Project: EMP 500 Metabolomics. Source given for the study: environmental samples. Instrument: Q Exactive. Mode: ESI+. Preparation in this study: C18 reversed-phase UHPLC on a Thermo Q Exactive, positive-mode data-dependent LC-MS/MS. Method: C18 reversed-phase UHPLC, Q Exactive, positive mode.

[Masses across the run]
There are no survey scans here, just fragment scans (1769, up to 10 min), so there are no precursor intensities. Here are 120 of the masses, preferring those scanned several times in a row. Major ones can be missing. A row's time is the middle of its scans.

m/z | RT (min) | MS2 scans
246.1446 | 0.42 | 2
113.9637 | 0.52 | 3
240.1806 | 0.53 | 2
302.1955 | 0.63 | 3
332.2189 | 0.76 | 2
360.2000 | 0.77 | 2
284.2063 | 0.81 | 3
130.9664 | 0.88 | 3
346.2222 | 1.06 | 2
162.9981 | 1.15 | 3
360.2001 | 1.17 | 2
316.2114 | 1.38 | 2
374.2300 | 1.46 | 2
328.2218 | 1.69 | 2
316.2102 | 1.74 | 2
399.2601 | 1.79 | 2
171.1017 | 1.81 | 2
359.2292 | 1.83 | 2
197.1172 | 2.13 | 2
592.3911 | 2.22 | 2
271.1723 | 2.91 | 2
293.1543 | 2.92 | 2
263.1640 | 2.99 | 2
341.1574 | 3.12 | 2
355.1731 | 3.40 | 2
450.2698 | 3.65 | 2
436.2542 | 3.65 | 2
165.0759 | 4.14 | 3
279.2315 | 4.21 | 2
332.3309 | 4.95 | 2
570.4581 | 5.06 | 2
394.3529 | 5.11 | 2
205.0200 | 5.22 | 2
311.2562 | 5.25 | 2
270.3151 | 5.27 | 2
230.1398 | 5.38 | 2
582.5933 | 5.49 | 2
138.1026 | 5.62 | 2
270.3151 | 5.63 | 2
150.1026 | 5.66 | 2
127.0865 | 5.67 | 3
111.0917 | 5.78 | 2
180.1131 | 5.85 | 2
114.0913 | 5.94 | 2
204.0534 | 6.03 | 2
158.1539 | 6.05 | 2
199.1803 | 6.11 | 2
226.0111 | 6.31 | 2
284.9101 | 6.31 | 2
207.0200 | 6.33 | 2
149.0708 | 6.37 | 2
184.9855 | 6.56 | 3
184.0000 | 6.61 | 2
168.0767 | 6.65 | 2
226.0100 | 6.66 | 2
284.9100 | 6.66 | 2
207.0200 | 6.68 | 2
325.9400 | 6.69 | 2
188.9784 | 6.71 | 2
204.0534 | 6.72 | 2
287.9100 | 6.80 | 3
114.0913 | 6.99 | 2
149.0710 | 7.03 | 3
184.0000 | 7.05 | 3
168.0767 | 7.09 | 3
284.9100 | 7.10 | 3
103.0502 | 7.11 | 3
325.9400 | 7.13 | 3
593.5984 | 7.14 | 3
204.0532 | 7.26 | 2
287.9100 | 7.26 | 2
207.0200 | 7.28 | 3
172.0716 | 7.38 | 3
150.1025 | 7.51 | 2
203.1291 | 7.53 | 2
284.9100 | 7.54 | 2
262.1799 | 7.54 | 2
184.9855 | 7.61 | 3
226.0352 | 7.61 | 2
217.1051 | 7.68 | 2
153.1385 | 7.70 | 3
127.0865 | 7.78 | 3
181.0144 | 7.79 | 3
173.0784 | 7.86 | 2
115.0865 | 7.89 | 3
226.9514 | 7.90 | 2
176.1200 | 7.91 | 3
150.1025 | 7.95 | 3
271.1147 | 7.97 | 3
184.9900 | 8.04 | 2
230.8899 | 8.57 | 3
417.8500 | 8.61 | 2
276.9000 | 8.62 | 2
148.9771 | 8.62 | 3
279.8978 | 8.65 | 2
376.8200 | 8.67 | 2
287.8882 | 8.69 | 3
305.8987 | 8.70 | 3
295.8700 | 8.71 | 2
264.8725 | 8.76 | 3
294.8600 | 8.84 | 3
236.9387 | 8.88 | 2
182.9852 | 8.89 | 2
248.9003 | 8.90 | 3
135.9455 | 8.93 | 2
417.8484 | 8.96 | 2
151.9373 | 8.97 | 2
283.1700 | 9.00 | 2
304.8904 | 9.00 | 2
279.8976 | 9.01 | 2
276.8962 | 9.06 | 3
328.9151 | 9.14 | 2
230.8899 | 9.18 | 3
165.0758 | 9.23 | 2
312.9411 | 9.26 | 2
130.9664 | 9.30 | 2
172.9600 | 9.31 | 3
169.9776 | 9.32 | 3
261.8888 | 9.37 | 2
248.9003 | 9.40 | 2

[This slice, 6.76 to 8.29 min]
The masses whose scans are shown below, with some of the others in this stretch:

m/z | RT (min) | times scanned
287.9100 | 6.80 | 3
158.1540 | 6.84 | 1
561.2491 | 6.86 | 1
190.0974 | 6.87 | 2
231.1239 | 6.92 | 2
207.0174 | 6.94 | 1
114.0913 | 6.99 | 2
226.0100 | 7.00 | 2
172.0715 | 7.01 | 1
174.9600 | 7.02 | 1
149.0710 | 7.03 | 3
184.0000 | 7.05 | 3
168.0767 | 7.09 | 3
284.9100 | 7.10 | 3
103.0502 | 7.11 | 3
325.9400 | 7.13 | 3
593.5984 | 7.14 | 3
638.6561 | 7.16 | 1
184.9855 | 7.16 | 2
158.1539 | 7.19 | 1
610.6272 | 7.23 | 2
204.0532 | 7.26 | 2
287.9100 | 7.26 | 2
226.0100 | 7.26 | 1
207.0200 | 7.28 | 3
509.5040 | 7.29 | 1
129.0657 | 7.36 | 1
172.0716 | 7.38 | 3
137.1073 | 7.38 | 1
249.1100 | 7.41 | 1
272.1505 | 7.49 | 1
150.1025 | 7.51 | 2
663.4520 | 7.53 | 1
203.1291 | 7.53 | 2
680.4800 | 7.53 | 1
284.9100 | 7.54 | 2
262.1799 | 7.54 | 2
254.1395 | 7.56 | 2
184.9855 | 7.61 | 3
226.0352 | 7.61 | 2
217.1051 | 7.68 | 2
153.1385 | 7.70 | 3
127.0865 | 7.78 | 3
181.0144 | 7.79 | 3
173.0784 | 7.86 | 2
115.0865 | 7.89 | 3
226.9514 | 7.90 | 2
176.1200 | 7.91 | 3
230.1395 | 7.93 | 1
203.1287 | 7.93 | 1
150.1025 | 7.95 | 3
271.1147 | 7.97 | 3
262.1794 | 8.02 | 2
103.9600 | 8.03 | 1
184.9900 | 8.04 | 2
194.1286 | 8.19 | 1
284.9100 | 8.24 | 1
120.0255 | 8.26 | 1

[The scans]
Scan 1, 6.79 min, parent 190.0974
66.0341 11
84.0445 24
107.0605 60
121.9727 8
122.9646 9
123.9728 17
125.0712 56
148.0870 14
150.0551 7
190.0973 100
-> C10H12N3O+; most likely C10H11N3O as [M+H]+. No structure assigned.
Structure candidates for C10H11N3O [M+H]+, most likely first:
Cc1cc(C)n2c(=O)cc(C)nc2n1 (in silico), p=0.20
none of these, p=0.80
Fragment ions:
m/z 66.0341 C4H4N+
m/z 84.0445 C4H6NO+
m/z 107.0605 C6H7N2+
m/z 125.0712 C6H9N2O+
m/z 148.0870 C8H10N3+
m/z 190.0973 precursor

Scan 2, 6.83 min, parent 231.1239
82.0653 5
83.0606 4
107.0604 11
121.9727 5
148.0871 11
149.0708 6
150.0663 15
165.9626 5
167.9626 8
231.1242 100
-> C12H15N4O+; most likely C12H14N4O as [M+H]+. No structure assigned.
Structure candidates for C12H14N4O [M+H]+, most likely first:
Cc1cc(-n2c(C)nc(C)cc2=O)nc(C)n1 (in silico), p=0.06
Cc1cc(N2N=C(C3CC3)CC2=O)nc(C)n1, p=0.04
none of these, p=0.90
Fragment ions:
m/z 82.0653 C5H8N+
m/z 83.0606 C4H7N2+
m/z 107.0604 C6H7N2+
m/z 148.0871 C8H10N3+
m/z 149.0708 C8H9N2O+
m/z 150.0663 C7H8N3O+
m/z 231.1242 precursor

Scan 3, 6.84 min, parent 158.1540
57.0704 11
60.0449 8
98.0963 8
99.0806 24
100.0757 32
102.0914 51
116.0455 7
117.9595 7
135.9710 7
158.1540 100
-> C9H20NO+; most likely C9H19NO as [M+H]+. No structure assigned.
Structure candidates for C9H19NO [M+H]+, most likely first:
N,N-dibutylformamide, CCCCN(C=O)CCCC, p=0.08
N-heptylacetamide, CCCCCCCNC(C)=O, p=0.05
3-methyl-N-propylpentanamide, CCCNC(=O)CC(C)CC, p=0.05
none of these, p=0.82
Fragment ions:
m/z 57.0704 C4H9+
m/z 60.0449 C2H6NO+
m/z 98.0963 C6H12N+
m/z 99.0806 C6H11O+
m/z 100.0757 C5H10NO+
m/z 102.0914 C5H12NO+
m/z 158.1540 precursor

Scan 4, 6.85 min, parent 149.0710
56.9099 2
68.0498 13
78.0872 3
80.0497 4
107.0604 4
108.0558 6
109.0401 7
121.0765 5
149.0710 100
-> Composition C8H9N2O+; not identified further.
Fragment ions:
m/z 68.0498 C4H6N+
m/z 80.0497 C5H6N+
m/z 107.0604 C6H7N2+
m/z 109.0401 C5H5N2O+
m/z 121.0765 C7H9N2+
m/z 149.0710 precursor

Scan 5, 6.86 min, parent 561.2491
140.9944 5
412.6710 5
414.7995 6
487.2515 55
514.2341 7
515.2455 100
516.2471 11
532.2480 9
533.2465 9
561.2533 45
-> Ion formula probably C34H33N4O4+.
Fragment ions:
m/z 515.2455 C33H31N4O2+
m/z 561.2533 precursor

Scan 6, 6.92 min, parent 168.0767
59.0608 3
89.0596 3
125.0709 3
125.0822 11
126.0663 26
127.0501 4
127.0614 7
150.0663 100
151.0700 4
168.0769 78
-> C7H10N3O2+; most likely C7H9N3O2 as [M+H]+. No structure assigned.
Structure candidates for C7H9N3O2 [M+H]+, most likely first:
N-(6-methoxypyrimidin-4-yl)acetamide, COc1cc(NC(C)=O)ncn1, p=0.06
CC(=O)c1c(N)nc(C)[nH]c1=O (in silico), p=0.04
N-(2-methyl-6-oxo-1H-pyrimidin-4-yl)acetamide, CC(=O)Nc1cc(=O)[nH]c(C)n1 (in silico), p=0.03
none of these, p=0.87
Fragment ions:
m/z 126.0663 C5H8N3O+
m/z 150.0663 C7H8N3O+
m/z 168.0769 precursor

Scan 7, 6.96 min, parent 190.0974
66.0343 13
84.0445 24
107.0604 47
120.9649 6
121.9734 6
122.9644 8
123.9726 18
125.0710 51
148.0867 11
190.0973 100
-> C10H12N3O+; most likely C10H11N3O as [M+H]+. No structure assigned.
Structure candidates for C10H11N3O [M+H]+, most likely first:
Cc1cc(C)n2c(=O)cc(C)nc2n1 (in silico), p=0.20
none of these, p=0.80
Fragment ions:
m/z 66.0343 C4H4N+
m/z 84.0445 C4H6NO+
m/z 107.0604 C6H7N2+
m/z 125.0710 C6H9N2O+
m/z 148.0867 C8H10N3+
m/z 190.0973 precursor

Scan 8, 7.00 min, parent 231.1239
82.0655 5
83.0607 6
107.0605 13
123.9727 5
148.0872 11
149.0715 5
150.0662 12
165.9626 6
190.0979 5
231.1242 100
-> Composition C12H15N4O+; not identified further.
Fragment ions:
m/z 82.0655 C5H8N+
m/z 83.0607 C4H7N2+
m/z 107.0605 C6H7N2+
m/z 148.0872 C8H10N3+
m/z 149.0715 C8H9N2O+
m/z 150.0662 C7H8N3O+
m/z 190.0979 C10H12N3O+
m/z 231.1242 precursor

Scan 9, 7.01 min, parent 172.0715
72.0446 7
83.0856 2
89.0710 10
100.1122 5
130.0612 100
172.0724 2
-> C6H10N3O3+; most likely C6H9N3O3 as [M+H]+. No structure assigned.
Structure candidates for C6H9N3O3 [M+H]+, most likely first:
1-[2-(nitromethylidene)imidazolidin-1-yl]ethanone, CC(=O)N1CCNC1=C[N+](=O)[O-], p=0.11
none of these, p=0.89
Fragment ions:
m/z 72.0446 C3H6NO+
m/z 89.0710 C3H9N2O+
m/z 130.0612 C4H8N3O2+
m/z 172.0724 precursor

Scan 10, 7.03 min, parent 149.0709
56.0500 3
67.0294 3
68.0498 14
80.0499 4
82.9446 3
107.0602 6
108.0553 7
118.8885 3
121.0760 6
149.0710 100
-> Composition C8H9N2O+; not identified further.
Fragment ions:
m/z 56.0500 C3H6N+
m/z 67.0294 C3H3N2+
m/z 68.0498 C4H6N+
m/z 80.0499 C5H6N+
m/z 107.0602 C6H7N2+
m/z 121.0760 C7H9N2+
m/z 149.0710 precursor

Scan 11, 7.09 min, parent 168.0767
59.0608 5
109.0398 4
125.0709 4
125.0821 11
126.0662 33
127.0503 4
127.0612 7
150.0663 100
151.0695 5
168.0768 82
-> C7H10N3O2+; most likely C7H9N3O2 as [M+H]+. No structure assigned.
Structure candidates for C7H9N3O2 [M+H]+, most likely first:
N-(6-methoxypyrimidin-4-yl)acetamide, COc1cc(NC(C)=O)ncn1, p=0.06
CC(=O)c1c(N)nc(C)[nH]c1=O (in silico), p=0.04
N-(2-methyl-6-oxo-1H-pyrimidin-4-yl)acetamide, CC(=O)Nc1cc(=O)[nH]c(C)n1 (in silico), p=0.03
none of these, p=0.87
Fragment ions:
m/z 59.0608 C2H7N2+
m/z 109.0398 C5H5N2O+
m/z 125.0709 C6H9N2O+
m/z 126.0662 C5H8N3O+
m/z 150.0663 C7H8N3O+
m/z 168.0768 precursor

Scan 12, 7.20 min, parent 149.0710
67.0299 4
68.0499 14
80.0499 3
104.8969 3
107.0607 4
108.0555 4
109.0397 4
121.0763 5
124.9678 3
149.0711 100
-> Composition C8H9N2O+; not identified further.
Fragment ions:
m/z 67.0299 C3H3N2+
m/z 68.0499 C4H6N+
m/z 80.0499 C5H6N+
m/z 107.0607 C6H7N2+
m/z 109.0397 C5H5N2O+
m/z 121.0763 C7H9N2+
m/z 149.0711 precursor

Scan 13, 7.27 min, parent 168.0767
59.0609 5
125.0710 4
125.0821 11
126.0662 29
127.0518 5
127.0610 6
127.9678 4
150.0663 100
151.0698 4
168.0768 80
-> C7H10N3O2+; most likely C7H9N3O2 as [M+H]+. No structure assigned.
Structure candidates for C7H9N3O2 [M+H]+, most likely first:
N-(6-methoxypyrimidin-4-yl)acetamide, COc1cc(NC(C)=O)ncn1, p=0.06
CC(=O)c1c(N)nc(C)[nH]c1=O (in silico), p=0.04
N-(2-methyl-6-oxo-1H-pyrimidin-4-yl)acetamide, CC(=O)Nc1cc(=O)[nH]c(C)n1 (in silico), p=0.03
none of these, p=0.87
Fragment ions:
m/z 59.0609 C2H7N2+
m/z 125.0710 C6H9N2O+
m/z 126.0662 C5H8N3O+
m/z 150.0663 C7H8N3O+
m/z 168.0768 precursor

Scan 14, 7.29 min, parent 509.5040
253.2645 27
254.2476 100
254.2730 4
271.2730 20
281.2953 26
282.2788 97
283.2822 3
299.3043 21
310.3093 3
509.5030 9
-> C32H65N2O2+; most likely C32H64N2O2 as [M+H]+. No structure assigned. Class: Fatty Acyls.
Structure candidates for C32H64N2O2 [M+H]+, most likely first:
N-[2-(tetradecanoylamino)ethyl]hexadecanamide, CCCCCCCCCCCCCCCC(=O)NCCNC(=O)CCCCCCCCCCCCC, p=0.50
none of these, p=0.50
Fragment ions:
m/z 253.2645 C16H33N2+
m/z 254.2476 C16H32NO+
m/z 281.2953 C18H37N2+
m/z 282.2788 C18H36NO+
m/z 509.5030 precursor

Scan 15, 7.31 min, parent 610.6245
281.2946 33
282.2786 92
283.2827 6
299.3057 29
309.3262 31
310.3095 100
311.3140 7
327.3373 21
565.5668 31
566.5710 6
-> Composition C38H80N3O2+; not identified further. Another ion of the same compound would help confirm this.
Fragment ions:
m/z 281.2946 C18H37N2+
m/z 282.2786 C18H36NO+
m/z 299.3057 C18H39N2O+
m/z 309.3262 C20H41N2+
m/z 310.3095 C20H40NO+
m/z 327.3373 C20H43N2O+
m/z 565.5668 C36H73N2O2+

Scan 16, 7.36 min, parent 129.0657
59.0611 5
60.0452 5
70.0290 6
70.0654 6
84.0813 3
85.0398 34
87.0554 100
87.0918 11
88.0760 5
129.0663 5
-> Composition C5H9N2O2+; not identified further.
Fragment ions:
m/z 59.0611 C2H7N2+
m/z 60.0452 C2H6NO+
m/z 70.0290 C3H4NO+
m/z 70.0654 C4H8N+
m/z 85.0398 C3H5N2O+
m/z 87.0554 C3H7N2O+
m/z 129.0663 precursor

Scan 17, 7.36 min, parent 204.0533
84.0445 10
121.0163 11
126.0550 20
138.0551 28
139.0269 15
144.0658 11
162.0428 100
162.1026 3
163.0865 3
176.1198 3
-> Composition C8H11KN3O+; not identified further. Another ion of the same compound would help confirm this.
Fragment ions:
m/z 84.0445 C4H6NO+
m/z 121.0163 C4H6KN2+
m/z 139.0269 C4H8KN2O+
m/z 162.0428 C6H9KN3+

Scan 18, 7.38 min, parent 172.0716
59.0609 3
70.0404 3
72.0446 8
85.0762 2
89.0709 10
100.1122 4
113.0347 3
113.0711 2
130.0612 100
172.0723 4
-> C6H10N3O3+; most likely C6H9N3O3 as [M+H]+. No structure assigned.
Structure candidates for C6H9N3O3 [M+H]+, most likely first:
CC(=O)NC1CNC(=O)NC1=O (in silico), p=0.09
N-(4-methyl-2,5-dioxoimidazolidin-4-yl)acetamide, CC(=O)NC1(C)NC(=O)NC1=O, p=0.08
N-[(2,5-dioxoimidazolidin-4-yl)methyl]acetamide, CC(=O)NCC1NC(=O)NC1=O, p=0.07
N-(3-methyl-2,5-dioxoimidazolidin-4-yl)acetamide, CC(=O)NC1C(=O)NC(=O)N1C, p=0.05
none of these, p=0.71
Fragment ions:
m/z 72.0446 C3H6NO+
m/z 89.0709 C3H9N2O+
m/z 130.0612 C4H8N3O2+
m/z 172.0723 precursor

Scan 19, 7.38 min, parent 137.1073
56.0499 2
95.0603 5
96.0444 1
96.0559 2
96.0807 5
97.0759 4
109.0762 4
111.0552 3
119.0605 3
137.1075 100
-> Composition C8H13N2+; not identified further.
Fragment ions:
m/z 56.0499 C3H6N+
m/z 95.0603 C5H7N2+
m/z 96.0807 C6H10N+
m/z 97.0759 C5H9N2+
m/z 109.0762 C6H9N2+
m/z 137.1075 precursor

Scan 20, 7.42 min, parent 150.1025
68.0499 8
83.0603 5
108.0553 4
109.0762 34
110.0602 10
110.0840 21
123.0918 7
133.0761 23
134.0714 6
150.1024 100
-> Composition C8H12N3+; not identified further.
Fragment ions:
m/z 68.0499 C4H6N+
m/z 83.0603 C4H7N2+
m/z 108.0553 C5H6N3+
m/z 109.0762 C6H9N2+
m/z 123.0918 C7H11N2+
m/z 133.0761 C8H9N2+
m/z 134.0714 C7H8N3+
m/z 150.1024 precursor

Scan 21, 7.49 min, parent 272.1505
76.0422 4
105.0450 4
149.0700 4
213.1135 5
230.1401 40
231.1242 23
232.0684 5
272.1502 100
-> Composition C14H18N5O+; not identified further. Another ion of the same compound would help confirm this.
Fragment ions:
m/z 105.0450 C6H5N2+
m/z 149.0700 C6H7N5+•
m/z 213.1135 C12H13N4+
m/z 230.1401 C12H16N5+
m/z 231.1242 C12H15N4O+
m/z 272.1502 precursor

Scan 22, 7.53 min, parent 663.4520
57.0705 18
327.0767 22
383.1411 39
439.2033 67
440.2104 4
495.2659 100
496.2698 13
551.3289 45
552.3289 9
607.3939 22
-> Composition C42H64O4P+; not identified further. Class: Organic phosphoric acids and derivatives.
Fragment ions:
m/z 57.0705 C4H9+
m/z 383.1411 C22H24O4P+
m/z 439.2033 C26H32O4P+
m/z 495.2659 C30H40O4P+
m/z 551.3289 C34H48O4P+
m/z 607.3939 C38H56O4P+

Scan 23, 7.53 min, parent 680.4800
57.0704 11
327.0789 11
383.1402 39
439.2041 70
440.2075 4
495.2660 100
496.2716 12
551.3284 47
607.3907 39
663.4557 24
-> Likely Tris(2,4-di-tert-butylphenyl)phosphate, CC(C)(C)c1ccc(OP(=O)(Oc2ccc(C(C)(C)C)cc2C(C)(C)C)Oc2ccc(C(C)(C)C)cc2C(C)(C)C)c(C(C)(C)C)c1 (C42H63O4P, [M+NH4]+). Class: Organic phosphoric acids and derivatives.
Structure candidates for C42H63O4P [M+NH4]+, most likely first:
Tris(2,4-di-tert-butylphenyl)phosphate, CC(C)(C)c1ccc(OP(=O)(Oc2ccc(C(C)(C)C)cc2C(C)(C)C)Oc2ccc(C(C)(C)C)cc2C(C)(C)C)c(C(C)(C)C)c1, p=0.86
none of these, p=0.14
Fragment ions:
m/z 57.0704 C4H9+
m/z 327.0789 C18H16O4P+
m/z 383.1402 C22H24O4P+
m/z 439.2041 C26H32O4P+
m/z 495.2660 C30H40O4P+
m/z 551.3284 C34H48O4P+
m/z 607.3907 C38H56O4P+
m/z 663.4557 C42H64O4P+

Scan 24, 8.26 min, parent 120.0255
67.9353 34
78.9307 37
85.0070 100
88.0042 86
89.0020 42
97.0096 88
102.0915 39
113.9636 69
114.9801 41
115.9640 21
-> Unknown.

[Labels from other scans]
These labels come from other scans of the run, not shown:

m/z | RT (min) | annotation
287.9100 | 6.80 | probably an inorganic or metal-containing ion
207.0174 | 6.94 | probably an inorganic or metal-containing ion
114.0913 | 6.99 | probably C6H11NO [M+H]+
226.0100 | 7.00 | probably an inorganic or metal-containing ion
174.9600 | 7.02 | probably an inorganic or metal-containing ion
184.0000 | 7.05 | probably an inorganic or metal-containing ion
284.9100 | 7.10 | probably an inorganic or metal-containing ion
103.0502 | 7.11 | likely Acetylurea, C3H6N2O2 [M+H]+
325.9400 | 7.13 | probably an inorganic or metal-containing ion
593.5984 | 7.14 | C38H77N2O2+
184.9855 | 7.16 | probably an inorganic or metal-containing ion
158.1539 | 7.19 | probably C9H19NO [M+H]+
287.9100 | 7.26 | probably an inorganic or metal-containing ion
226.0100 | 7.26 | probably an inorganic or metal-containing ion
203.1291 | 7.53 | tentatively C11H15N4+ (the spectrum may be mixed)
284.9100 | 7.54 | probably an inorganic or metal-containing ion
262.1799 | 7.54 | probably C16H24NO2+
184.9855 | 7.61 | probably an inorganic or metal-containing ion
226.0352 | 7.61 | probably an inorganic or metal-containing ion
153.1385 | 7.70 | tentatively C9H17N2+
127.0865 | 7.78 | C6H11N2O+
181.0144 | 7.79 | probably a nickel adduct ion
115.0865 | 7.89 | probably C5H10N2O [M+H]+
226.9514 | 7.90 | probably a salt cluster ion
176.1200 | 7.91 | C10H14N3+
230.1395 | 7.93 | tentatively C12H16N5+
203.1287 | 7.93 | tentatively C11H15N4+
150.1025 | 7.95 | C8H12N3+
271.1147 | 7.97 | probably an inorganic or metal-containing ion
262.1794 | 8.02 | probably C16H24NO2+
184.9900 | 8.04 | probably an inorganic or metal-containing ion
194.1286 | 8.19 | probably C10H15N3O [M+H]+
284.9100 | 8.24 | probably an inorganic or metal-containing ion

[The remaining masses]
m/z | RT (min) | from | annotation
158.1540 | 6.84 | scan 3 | probably C9H19NO [M+H]+
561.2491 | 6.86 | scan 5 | tentatively C34H33N4O4+
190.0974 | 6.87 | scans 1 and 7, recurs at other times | probably C10H11N3O [M+H]+ (perhaps background, or a peak's tail)
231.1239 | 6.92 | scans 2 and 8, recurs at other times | probably C12H14N4O [M+H]+ (perhaps background, or a peak's tail)
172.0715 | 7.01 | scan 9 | probably C6H9N3O3 [M+H]+
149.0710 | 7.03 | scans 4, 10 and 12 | C8H9N2O+
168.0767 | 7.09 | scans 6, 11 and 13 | probably C7H9N3O2 [M+H]+
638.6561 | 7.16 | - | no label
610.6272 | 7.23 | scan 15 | probably C38H80N3O2+
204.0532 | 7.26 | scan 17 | probably C8H11KN3O+
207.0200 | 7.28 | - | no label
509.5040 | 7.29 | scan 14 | probably C32H64N2O2 [M+H]+
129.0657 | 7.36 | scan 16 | C5H9N2O2+
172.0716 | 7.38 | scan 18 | probably C6H9N3O3 [M+H]+
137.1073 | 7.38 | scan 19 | C8H13N2+
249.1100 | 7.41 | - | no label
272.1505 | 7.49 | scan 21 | probably C14H18N5O+
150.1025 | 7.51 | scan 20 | C8H12N3+
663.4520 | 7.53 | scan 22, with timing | probably [M+H]+ of the molecule that gives 680.4800 (likely Tris(2,4-di-tert-butylphenyl)phosphate), usually a lab contaminant
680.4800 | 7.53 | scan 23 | likely Tris(2,4-di-tert-butylphenyl)phosphate, C42H63O4P [M+NH4]+, usually a lab contaminant
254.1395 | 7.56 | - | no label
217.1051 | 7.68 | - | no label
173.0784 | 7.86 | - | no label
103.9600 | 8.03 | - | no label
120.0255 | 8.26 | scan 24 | no label

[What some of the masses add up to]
- At 7.53 min, 2 masses probably come from one molecule, likely Tris(2,4-di-tert-butylphenyl)phosphate (C42H63O4P), usually a lab contaminant: 680.4800 [M+NH4]+ and 663.4520 [M+H]+.